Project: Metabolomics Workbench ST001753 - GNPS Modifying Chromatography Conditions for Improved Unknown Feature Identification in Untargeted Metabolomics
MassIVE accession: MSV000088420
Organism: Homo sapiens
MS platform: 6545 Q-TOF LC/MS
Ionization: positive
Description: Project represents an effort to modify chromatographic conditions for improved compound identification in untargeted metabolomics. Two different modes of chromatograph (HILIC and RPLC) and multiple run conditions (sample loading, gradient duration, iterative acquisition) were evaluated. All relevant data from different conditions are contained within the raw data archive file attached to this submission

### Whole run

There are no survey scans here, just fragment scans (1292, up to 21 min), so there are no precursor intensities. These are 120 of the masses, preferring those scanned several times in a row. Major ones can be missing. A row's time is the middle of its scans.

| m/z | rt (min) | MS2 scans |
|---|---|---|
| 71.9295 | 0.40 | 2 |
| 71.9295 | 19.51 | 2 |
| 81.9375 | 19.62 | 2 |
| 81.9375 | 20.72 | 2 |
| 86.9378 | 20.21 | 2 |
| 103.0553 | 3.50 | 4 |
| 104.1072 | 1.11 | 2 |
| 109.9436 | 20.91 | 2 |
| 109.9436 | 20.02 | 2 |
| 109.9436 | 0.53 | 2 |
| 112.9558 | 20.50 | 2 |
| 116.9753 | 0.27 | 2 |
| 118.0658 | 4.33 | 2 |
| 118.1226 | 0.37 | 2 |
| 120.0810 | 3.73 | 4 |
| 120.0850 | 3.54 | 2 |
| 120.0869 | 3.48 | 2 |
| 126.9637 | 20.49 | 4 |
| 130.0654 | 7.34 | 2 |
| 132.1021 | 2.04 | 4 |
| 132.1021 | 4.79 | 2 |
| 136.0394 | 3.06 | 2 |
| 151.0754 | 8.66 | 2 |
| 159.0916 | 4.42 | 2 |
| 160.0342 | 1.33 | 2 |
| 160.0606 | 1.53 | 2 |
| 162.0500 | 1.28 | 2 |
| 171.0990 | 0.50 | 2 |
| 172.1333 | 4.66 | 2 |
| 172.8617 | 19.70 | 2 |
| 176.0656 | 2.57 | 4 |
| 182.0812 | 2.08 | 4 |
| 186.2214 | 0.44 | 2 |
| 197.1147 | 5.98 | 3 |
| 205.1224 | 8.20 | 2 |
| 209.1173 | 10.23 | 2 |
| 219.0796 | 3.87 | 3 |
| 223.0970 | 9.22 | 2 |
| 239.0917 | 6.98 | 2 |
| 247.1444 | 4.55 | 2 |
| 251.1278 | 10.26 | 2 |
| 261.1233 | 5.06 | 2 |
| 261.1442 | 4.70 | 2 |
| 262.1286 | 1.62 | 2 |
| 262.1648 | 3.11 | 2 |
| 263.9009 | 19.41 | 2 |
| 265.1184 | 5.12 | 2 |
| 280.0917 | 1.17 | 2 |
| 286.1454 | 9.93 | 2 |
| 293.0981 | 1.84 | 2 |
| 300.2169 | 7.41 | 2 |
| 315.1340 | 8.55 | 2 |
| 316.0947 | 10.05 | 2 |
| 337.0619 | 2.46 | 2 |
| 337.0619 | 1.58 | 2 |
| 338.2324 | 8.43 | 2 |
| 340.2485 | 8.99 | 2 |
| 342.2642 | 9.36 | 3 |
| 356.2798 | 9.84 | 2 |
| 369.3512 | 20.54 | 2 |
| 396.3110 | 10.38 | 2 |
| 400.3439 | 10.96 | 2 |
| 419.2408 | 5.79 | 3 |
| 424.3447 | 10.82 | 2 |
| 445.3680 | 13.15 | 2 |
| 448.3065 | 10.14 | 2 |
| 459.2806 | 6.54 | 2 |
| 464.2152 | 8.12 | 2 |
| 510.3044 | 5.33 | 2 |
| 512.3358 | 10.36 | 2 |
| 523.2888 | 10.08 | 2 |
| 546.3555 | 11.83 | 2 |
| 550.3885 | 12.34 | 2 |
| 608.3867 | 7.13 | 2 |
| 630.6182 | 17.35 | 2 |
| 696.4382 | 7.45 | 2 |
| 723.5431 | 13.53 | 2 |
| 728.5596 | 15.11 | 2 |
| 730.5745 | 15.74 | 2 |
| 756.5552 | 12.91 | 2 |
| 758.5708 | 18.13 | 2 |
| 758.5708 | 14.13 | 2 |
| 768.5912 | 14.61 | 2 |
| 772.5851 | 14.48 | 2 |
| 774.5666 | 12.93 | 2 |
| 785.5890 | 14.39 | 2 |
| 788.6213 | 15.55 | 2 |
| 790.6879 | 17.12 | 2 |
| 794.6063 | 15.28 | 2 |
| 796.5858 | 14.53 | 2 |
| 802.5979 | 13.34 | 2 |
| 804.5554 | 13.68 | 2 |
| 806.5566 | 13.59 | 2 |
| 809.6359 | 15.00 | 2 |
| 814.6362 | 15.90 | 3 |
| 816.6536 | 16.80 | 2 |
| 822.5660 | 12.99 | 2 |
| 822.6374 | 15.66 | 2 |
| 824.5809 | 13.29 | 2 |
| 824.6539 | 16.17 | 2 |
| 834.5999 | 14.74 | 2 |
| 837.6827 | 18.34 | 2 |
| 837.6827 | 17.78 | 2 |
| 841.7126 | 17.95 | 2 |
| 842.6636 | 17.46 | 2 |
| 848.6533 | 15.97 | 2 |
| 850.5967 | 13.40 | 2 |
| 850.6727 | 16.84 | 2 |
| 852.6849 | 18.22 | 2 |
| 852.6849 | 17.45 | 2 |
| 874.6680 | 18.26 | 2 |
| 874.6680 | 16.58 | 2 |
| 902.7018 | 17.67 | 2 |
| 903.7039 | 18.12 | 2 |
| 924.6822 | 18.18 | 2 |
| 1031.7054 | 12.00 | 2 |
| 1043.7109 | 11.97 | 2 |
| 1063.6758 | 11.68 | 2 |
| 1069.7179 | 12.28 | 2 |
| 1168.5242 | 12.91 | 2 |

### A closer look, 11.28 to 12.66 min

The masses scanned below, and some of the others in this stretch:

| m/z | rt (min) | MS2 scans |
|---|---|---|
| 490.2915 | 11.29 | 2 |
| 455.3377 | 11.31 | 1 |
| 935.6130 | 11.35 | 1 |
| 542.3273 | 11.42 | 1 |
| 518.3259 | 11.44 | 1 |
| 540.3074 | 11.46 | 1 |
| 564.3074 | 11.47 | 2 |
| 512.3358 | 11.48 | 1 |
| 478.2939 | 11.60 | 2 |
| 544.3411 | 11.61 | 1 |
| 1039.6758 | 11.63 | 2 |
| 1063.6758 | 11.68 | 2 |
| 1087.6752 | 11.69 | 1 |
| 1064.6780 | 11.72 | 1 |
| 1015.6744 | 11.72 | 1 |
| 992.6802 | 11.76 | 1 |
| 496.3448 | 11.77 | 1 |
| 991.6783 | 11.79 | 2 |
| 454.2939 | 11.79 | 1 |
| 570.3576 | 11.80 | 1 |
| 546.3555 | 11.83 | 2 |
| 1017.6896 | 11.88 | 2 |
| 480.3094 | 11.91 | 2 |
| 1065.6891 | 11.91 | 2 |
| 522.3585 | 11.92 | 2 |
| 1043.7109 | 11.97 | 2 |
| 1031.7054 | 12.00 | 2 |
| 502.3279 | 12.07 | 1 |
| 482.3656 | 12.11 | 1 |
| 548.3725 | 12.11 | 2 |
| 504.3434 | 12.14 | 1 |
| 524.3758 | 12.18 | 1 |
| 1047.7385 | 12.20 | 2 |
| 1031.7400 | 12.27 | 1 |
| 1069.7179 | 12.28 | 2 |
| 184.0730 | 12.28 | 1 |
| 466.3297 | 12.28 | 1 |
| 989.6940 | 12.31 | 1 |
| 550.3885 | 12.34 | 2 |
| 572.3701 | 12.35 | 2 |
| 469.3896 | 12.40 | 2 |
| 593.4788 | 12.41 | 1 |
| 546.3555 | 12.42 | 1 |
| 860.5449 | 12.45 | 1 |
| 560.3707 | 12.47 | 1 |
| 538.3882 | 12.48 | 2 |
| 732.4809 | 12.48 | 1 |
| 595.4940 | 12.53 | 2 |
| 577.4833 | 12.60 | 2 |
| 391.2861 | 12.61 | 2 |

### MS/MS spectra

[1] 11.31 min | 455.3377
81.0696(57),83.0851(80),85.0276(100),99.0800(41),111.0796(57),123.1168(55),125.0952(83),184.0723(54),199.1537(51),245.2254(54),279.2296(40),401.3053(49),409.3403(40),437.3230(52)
Mass differences fit 3 H2O to 401.3053. By mass alone: 123.1168 C9H15+, 85.0276 C4H5O2+, 83.0851 C6H11+, 81.0696 C6H9+. No confident formula. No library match.

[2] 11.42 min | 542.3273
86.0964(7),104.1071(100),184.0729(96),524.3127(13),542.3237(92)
Fragments are those of a lysophosphatidylcholine. Mass fits LPC 20:5, C28H48NO7P, as [M+H]+.
Assigned peaks: 542.3237: C28H49NO7P+ precursor | 524.3127: C28H47NO6P+ | 184.0729: C5H15NO4P+ | 104.1071: C5H14NO+ | 86.0964: C5H12N+

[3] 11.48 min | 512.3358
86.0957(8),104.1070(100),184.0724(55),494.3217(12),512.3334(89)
Tentatively the lipid LPC 16:0;O (C24H50NO8P, [M+H]+). (p = 0.98).
Assigned peaks: 512.3334: C24H51NO8P+ precursor | 494.3217: C24H49NO7P+ | 184.0724: C5H15NO4P+ | 104.1070: C5H14NO+ | 86.0957: C5H12N+

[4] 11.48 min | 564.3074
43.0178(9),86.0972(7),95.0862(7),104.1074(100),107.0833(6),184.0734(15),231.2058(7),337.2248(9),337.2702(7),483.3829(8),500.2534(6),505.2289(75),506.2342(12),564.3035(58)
Comes out with scan 2, and the two masses fit one molecule, C28H48NO7P, as [M+H]+ there and [M+Na]+ here. Tentatively the lipid LPC 20:5 (C28H48NO7P, [M+Na]+). (p = 0.61).
Assigned peaks: 564.3035: C28H48NNaO7P+ precursor | 505.2289: C25H39NaO7P+ | 337.2702: C19H38NaO3+ | 104.1074: C5H14NO+ | 95.0862: C7H11+ | 86.0972: C5H12N+ | 43.0178: C2H3O+

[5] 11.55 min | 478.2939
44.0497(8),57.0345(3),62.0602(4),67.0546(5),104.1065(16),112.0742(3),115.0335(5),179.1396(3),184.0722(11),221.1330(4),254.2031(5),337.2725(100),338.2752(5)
Composition C23H45NO7P+; not identified further. (p = 0.99).
Assigned peaks: 337.2725: C21H37O3+ | 184.0722: C5H15NO4P+ | 104.1065: C5H14NO+ | 67.0546: C5H7+ | 44.0497: C2H6N+

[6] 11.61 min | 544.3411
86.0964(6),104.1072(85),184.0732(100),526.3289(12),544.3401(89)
[M+H]+ of LPC 20:4, C28H50NO7P (rule-based lipid annotation).
Assigned peaks: 544.3401: C28H51NO7P+ precursor | 526.3289: C28H49NO6P+ | 184.0732: C5H15NO4P+ | 104.1072: C5H14NO+ | 86.0964: C5H12N+

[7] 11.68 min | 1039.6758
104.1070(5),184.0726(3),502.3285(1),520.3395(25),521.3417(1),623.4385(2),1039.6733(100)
Ion formula probably C52H101N2O14P2+.

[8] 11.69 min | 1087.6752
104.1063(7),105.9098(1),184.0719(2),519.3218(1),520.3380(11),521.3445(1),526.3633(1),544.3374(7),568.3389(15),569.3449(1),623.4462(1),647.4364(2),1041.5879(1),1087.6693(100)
Appears at about the same time as scan 6, and together they fit one molecule, C28H50NO7P, as [M+H]+ there and [2M+H]+ here. That would make the ion C56H101N2O14P2+.

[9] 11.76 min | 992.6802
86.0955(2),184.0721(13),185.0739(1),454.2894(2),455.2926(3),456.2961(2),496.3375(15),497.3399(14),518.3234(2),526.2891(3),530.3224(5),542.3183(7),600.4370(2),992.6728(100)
Composition C48H101N2O14P2+; not identified further. The selected precursor is its M+1 isotope peak. (p = 0.91)

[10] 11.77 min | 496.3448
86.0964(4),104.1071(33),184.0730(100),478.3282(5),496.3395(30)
By mass alone: 104.1071 C5H14NO+. Often a marker: 104.1071 (choline); isomers are possible. Formula candidates: C31H46NO4+ 0.27. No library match.

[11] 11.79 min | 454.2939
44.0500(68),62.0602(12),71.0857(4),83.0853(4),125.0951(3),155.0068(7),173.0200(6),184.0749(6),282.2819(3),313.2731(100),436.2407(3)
Composition C21H45NO7P+; not identified further. (p = 1.00).
Assigned peaks: 313.2731: C19H37O3+ | 184.0749: C12H10NO+ | 173.0200: C3H10O6P+ | 71.0857: C5H11+ | 62.0602: C2H8NO+ | 44.0500: C2H6N+

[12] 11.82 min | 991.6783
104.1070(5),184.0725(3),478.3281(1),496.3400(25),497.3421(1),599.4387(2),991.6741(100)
Ion formula probably C48H101N2O14P2+. (p = 0.82). Likely class: Glycerophospholipids.
Assigned peaks: 991.6741: C48H101N2O14P2+ precursor | 184.0725: C5H15NO4P+ | 104.1070: C5H14NO+

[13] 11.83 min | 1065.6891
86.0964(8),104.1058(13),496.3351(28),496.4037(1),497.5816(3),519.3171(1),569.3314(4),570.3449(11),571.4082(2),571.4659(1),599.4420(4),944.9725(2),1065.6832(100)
Composition C52H104N2NaO14P2+; not identified further. A better scan would help confirm this. (p = 0.94).
Assigned peaks: 1065.6832: C52H104N2NaO14P2+ precursor | 86.0964: C5H12N+

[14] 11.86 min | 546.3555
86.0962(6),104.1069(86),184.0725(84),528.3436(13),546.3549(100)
lysophosphatidylcholine; LPC 20:3; C28H52NO7P; [M+H]+.
Assigned peaks: 546.3549: C28H53NO7P+ precursor | 528.3436: C28H51NO6P+ | 184.0725: C5H15NO4P+ | 104.1069: C5H14NO+ | 86.0962: C5H12N+

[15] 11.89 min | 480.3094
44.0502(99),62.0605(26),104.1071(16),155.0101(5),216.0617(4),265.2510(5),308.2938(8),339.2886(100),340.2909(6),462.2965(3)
Fragments are those of a lysophosphatidylethanolamine. Mass fits LPE 18:1, C23H46NO7P, as [M+H]+.
Assigned peaks: 339.2886: C21H39O3+ | 308.2938: C20H38NO+ | 265.2510: C18H33O+ | 216.0617: C5H15NO6P+ | 155.0101: C3H8O5P+ | 62.0605: C2H8NO+ | 44.0502: C2H6N+

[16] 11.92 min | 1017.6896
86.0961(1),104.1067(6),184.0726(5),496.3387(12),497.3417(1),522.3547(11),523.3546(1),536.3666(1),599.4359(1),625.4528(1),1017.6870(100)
By mass alone: 104.1067 C5H14NO+, 86.0961 C5H12N+. Often a marker: 104.1067 (choline); isomers are possible. No confident formula. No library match.

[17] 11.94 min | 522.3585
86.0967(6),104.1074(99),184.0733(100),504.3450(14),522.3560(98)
Lipid: LPC 18:1 (C26H52NO7P, [M+H]+).
Assigned peaks: 522.3560: C26H53NO7P+ precursor | 504.3450: C26H51NO6P+ | 184.0733: C5H15NO4P+ | 104.1074: C5H14NO+ | 86.0967: C5H12N+

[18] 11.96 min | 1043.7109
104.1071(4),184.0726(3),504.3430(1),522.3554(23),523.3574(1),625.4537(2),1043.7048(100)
Elutes with scan 17, and the two masses fit one molecule, C26H52NO7P, as [M+H]+ there and [2M+H]+ here. So this ion is probably C52H105N2O14P2+.

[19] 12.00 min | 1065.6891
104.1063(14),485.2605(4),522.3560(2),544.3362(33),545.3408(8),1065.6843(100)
Elutes with scan 17, and together they fit one molecule, C26H52NO7P, as [M+H]+ there and [2M+Na]+ here. That would make the ion C52H104N2NaO14P2+.

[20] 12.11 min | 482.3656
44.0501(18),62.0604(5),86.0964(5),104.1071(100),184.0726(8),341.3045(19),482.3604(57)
By mass alone: 104.1071 C5H14NO+, 44.0501 C2H6N+. Often a marker: 104.1071 (choline); isomers are possible. Formula candidates: C31H48NO3+ 0.24. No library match.

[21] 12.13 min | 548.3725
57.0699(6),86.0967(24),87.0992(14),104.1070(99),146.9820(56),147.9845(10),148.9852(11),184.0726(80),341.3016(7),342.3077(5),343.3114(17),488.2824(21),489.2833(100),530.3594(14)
Mass differences fit H2O to 530.3594. By mass alone: 104.1070 C5H14NO+, 86.0967 C5H12N+, 57.0699 C4H9+. Often a marker: 104.1070 (choline); isomers are possible. No confident formula. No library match.

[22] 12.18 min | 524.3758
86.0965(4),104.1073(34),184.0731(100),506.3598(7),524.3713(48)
Composition C26H55NO7P+; not identified further. (p = 1.00). Likely class: Glycerophospholipids.
Assigned peaks: 524.3713: C26H55NO7P+ precursor | 506.3598: C26H53NO6P+ | 184.0731: C5H15NO4P+ | 104.1073: C5H14NO+

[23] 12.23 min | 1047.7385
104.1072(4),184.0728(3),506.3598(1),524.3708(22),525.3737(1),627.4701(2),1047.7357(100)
Composition C52H109N2O14P2+; not identified further.

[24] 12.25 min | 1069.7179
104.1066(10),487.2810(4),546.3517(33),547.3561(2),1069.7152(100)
Composition C52H108N2NaO14P2+; not identified further.

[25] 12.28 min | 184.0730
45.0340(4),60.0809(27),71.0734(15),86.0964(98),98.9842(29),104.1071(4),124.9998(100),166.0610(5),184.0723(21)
Composition C5H15NO4P+; not identified further. May be an in-source fragment. (p = 1.00).
Assigned peaks: 184.0723: C5H15NO4P+ precursor | 124.9998: C2H6O4P+ | 98.9842: H4O4P+ | 86.0964: C5H12N+ | 60.0809: C3H10N+

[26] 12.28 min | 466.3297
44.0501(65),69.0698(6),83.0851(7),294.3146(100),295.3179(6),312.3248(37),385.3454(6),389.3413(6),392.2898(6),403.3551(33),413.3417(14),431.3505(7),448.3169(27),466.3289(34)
Likely the lipid LPE O-18:1 (C23H48NO6P, [M+H]+). (p = 0.80).
Assigned peaks: 466.3289: C23H49NO6P+ precursor | 448.3169: C23H47NO5P+ | 392.2898: C20H43NO4P+ | 312.3248: C20H42NO+ | 294.3146: C20H40N+ | 83.0851: C6H11+ | 69.0698: C5H9+ | 44.0501: C2H6N+

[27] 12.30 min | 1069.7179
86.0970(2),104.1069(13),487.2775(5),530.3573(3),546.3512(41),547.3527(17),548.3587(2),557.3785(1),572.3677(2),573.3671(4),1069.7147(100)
Composition C52H108N2NaO14P2+; not identified further.

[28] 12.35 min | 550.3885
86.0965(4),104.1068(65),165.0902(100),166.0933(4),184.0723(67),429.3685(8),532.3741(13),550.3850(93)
LPC 20:1, C28H56NO7P, [M+H]+; lysophosphatidylcholine by its class-specific fragments.
Assigned peaks: 550.3850: C28H57NO7P+ precursor | 532.3741: C28H55NO6P+ | 184.0723: C5H15NO4P+ | 165.0902: C10H13O2+ | 104.1068: C5H14NO+

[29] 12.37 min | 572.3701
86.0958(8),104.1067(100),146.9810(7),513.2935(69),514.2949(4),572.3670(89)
Comes out with scan 28, and the two masses fit one molecule, C28H56NO7P, as [M+H]+ there and [M+Na]+ here. So this ion is probably C28H56NNaO7P+.
Assigned peaks: 572.3670: C28H56NNaO7P+ precursor | 513.2935: C25H47NaO7P+ | 146.9810: C2H5NaO4P+ | 104.1067: C5H14NO+ | 86.0958: C5H12N+

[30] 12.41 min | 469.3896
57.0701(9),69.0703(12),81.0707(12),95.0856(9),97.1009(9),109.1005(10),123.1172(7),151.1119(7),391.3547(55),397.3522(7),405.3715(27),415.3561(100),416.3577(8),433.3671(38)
Mass differences fit 2 H2O to 433.3671, 3 H2O to 415.3561, CH2O2 + H2O to 405.3715. Formula candidates: C28H53O5+ 0.87. Top candidate: [M+H]+ of C28H52O5. Under C28H53O5+: assigned product ions: 433.3671 C28H49O3+, 415.3561 C28H47O2+, 405.3715 C27H49O2+, 391.3547 C26H47O2+, 151.1119 C10H15O+, 123.1172 C9H15+, 109.1005 C8H13+, 97.1009 C7H13+, 95.0856 C7H11+, 81.0707 C6H9+, 69.0703 C5H9+, 57.0701 C4H9+. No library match.

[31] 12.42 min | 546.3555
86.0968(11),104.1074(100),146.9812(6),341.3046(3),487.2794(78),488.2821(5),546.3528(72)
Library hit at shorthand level: LPC 18:0 | C26H54NO7P | [M+Na]+. Belongs to lysophosphatidylcholine.
Assigned peaks: 546.3528: C26H54NNaO7P+ precursor | 487.2794: C23H45NaO7P+ | 341.3046: C21H41O3+ | 146.9812: C2H5NaO4P+ | 104.1074: C5H14NO+ | 86.0968: C5H12N+

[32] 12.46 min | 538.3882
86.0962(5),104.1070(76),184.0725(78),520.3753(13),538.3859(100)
[M+H]+ of LPC 19:0, C27H56NO7P (rule-based lipid annotation).
Assigned peaks: 538.3859: C27H57NO7P+ precursor | 520.3753: C27H55NO6P+ | 184.0725: C5H15NO4P+ | 104.1070: C5H14NO+ | 86.0962: C5H12N+

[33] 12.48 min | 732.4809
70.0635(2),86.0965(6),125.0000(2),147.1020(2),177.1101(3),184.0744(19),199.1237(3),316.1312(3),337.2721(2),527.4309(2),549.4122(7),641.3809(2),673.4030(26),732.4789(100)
Tentatively the lipid PC 30:3;O2 (C38H70NO10P, [M+H]+). (p = 0.57).
Assigned peaks: 732.4789: C38H71NO10P+ precursor | 673.4030: C35H62O10P+ | 549.4122: C33H57O6+ | 527.4309: C31H59O6+ | 337.2721: C21H37O3+ | 147.1020: C7H15O3+ | 125.0000: C2H6O4P+ | 86.0965: C5H12N+

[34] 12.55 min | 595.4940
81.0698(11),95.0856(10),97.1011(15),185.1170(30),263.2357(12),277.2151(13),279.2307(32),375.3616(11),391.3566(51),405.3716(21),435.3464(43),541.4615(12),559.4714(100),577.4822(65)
Composition C36H67O6+; not identified further. (p = 0.95).
Assigned peaks: 577.4822: C36H65O5+ | 559.4714: C36H63O4+ | 541.4615: C36H61O3+ | 435.3464: C27H47O4+ | 405.3716: C27H49O2+ | 391.3566: C26H47O2+ | 375.3616: C26H47O+ | 279.2307: C18H31O2+ | 277.2151: C18H29O2+ | 263.2357: C18H31O+ | 185.1170: C10H17O3+ | 97.1011: C7H13+ | 95.0856: C7H11+ | 81.0698: C6H9+

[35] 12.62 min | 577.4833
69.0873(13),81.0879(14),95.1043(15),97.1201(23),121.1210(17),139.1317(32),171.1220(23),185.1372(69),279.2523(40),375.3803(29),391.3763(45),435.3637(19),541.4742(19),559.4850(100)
Ion formula probably C36H65O5+. A better scan would help confirm this. Some main peaks are unassigned, so the spectrum may be mixed.

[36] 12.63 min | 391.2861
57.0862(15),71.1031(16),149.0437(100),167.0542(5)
Reads as siloxane background ion. (p = 0.95)

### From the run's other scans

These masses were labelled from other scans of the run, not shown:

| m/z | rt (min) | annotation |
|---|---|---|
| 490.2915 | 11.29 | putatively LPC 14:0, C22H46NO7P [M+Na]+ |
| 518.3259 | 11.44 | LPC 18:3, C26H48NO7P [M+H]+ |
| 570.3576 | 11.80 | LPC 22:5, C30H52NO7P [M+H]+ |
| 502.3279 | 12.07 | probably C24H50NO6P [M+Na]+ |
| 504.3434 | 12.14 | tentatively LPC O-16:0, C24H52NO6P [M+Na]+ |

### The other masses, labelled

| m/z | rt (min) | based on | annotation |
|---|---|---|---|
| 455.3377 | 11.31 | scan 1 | unlabelled |
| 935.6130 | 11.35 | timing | probably [2M+H]+ of the molecule that gives 490.2915 (putatively LPC 14:0) |
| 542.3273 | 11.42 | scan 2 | LPC 20:5, C28H48NO7P [M+H]+ |
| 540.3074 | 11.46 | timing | probably [M+Na]+ of the molecule that gives 518.3259 (LPC 18:3) |
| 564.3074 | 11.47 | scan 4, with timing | probably [M+Na]+ of the molecule that gives 542.3273 (LPC 20:5) |
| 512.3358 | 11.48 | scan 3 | tentatively LPC 16:0;O, C24H50NO8P [M+H]+ |
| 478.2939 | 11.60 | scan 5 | C23H45NO7P+ |
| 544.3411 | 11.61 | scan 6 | LPC 20:4, C28H50NO7P [M+H]+ |
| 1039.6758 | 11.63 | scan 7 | tentatively C52H101N2O14P2+ |
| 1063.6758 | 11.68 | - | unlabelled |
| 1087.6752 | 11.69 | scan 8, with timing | probably [2M+H]+ of the molecule that gives 544.3411 (LPC 20:4) |
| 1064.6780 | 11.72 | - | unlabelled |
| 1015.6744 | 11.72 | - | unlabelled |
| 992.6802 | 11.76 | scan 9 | perhaps an isotope peak of C48H101N2O14P2+ |
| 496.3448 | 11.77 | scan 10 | unlabelled |
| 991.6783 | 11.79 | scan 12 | tentatively C48H101N2O14P2+ |
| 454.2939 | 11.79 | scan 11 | C21H45NO7P+ |
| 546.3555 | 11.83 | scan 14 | LPC 20:3, C28H52NO7P [M+H]+ |
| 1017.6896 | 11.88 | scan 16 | unlabelled |
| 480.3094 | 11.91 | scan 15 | LPE 18:1, C23H46NO7P [M+H]+ |
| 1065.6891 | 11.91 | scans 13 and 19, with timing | probably [2M+Na]+ of the molecule that gives 522.3585 (LPC 18:1) |
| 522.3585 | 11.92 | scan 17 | LPC 18:1, C26H52NO7P [M+H]+ |
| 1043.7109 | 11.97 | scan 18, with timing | probably [2M+H]+ of the molecule that gives 522.3585 (LPC 18:1) |
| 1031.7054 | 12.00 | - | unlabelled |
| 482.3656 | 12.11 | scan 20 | unlabelled |
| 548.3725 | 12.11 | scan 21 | unlabelled |
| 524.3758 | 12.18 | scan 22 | C26H55NO7P+ |
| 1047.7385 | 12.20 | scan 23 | probably C52H109N2O14P2+ |
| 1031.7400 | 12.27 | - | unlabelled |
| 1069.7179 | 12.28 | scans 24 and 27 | probably C52H108N2NaO14P2+ |
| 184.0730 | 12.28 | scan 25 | C5H15NO4P+ |
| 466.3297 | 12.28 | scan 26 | likely LPE O-18:1, C23H48NO6P [M+H]+ |
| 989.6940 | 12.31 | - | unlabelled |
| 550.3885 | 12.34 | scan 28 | LPC 20:1, C28H56NO7P [M+H]+ |
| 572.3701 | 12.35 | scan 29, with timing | probably [M+Na]+ of the molecule that gives 550.3885 (LPC 20:1) |
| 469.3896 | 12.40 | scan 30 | unlabelled |
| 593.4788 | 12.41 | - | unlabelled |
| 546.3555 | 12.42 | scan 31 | putatively LPC 18:0, C26H54NO7P [M+Na]+ |
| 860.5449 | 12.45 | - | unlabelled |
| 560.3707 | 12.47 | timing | probably [M+Na]+ of the molecule that gives 538.3882 (LPC 19:0) |
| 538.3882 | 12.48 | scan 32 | LPC 19:0, C27H56NO7P [M+H]+ |
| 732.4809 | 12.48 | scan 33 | tentatively PC 30:3;O2, C38H70NO10P [M+H]+ |
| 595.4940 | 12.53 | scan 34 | C36H67O6+ |
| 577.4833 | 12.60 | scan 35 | tentatively C36H65O5+ (the spectrum may be mixed) |
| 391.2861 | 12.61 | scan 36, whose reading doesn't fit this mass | unlabelled |

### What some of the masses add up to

- At 11.29 min, 2 masses probably come from one molecule, putatively LPC 14:0 (C22H46NO7P): 490.2915 [M+Na]+ and 935.6130 [2M+H]+.
- At 11.42 min, 2 masses probably come from one molecule, LPC 20:5 (C28H48NO7P): 542.3273 [M+H]+ and 564.3074 [M+Na]+.
- At 11.44 min, 2 masses probably come from one molecule, LPC 18:3 (C26H48NO7P): 518.3259 [M+H]+ and 540.3074 [M+Na]+.
- At 11.61 min, 2 masses probably come from one molecule, LPC 20:4 (C28H50NO7P): 544.3411 [M+H]+ and 1087.6752 [2M+H]+.
- At 11.92 min, 3 masses probably come from one molecule, LPC 18:1 (C26H52NO7P): 522.3585 [M+H]+, 1043.7109 [2M+H]+ and 1065.6891 [2M+Na]+.
- At 12.34 min, 2 masses probably come from one molecule, LPC 20:1 (C28H56NO7P): 550.3885 [M+H]+ and 572.3701 [M+Na]+.
- At 12.48 min, 2 masses probably come from one molecule, LPC 19:0 (C27H56NO7P): 538.3882 [M+H]+ and 560.3707 [M+Na]+.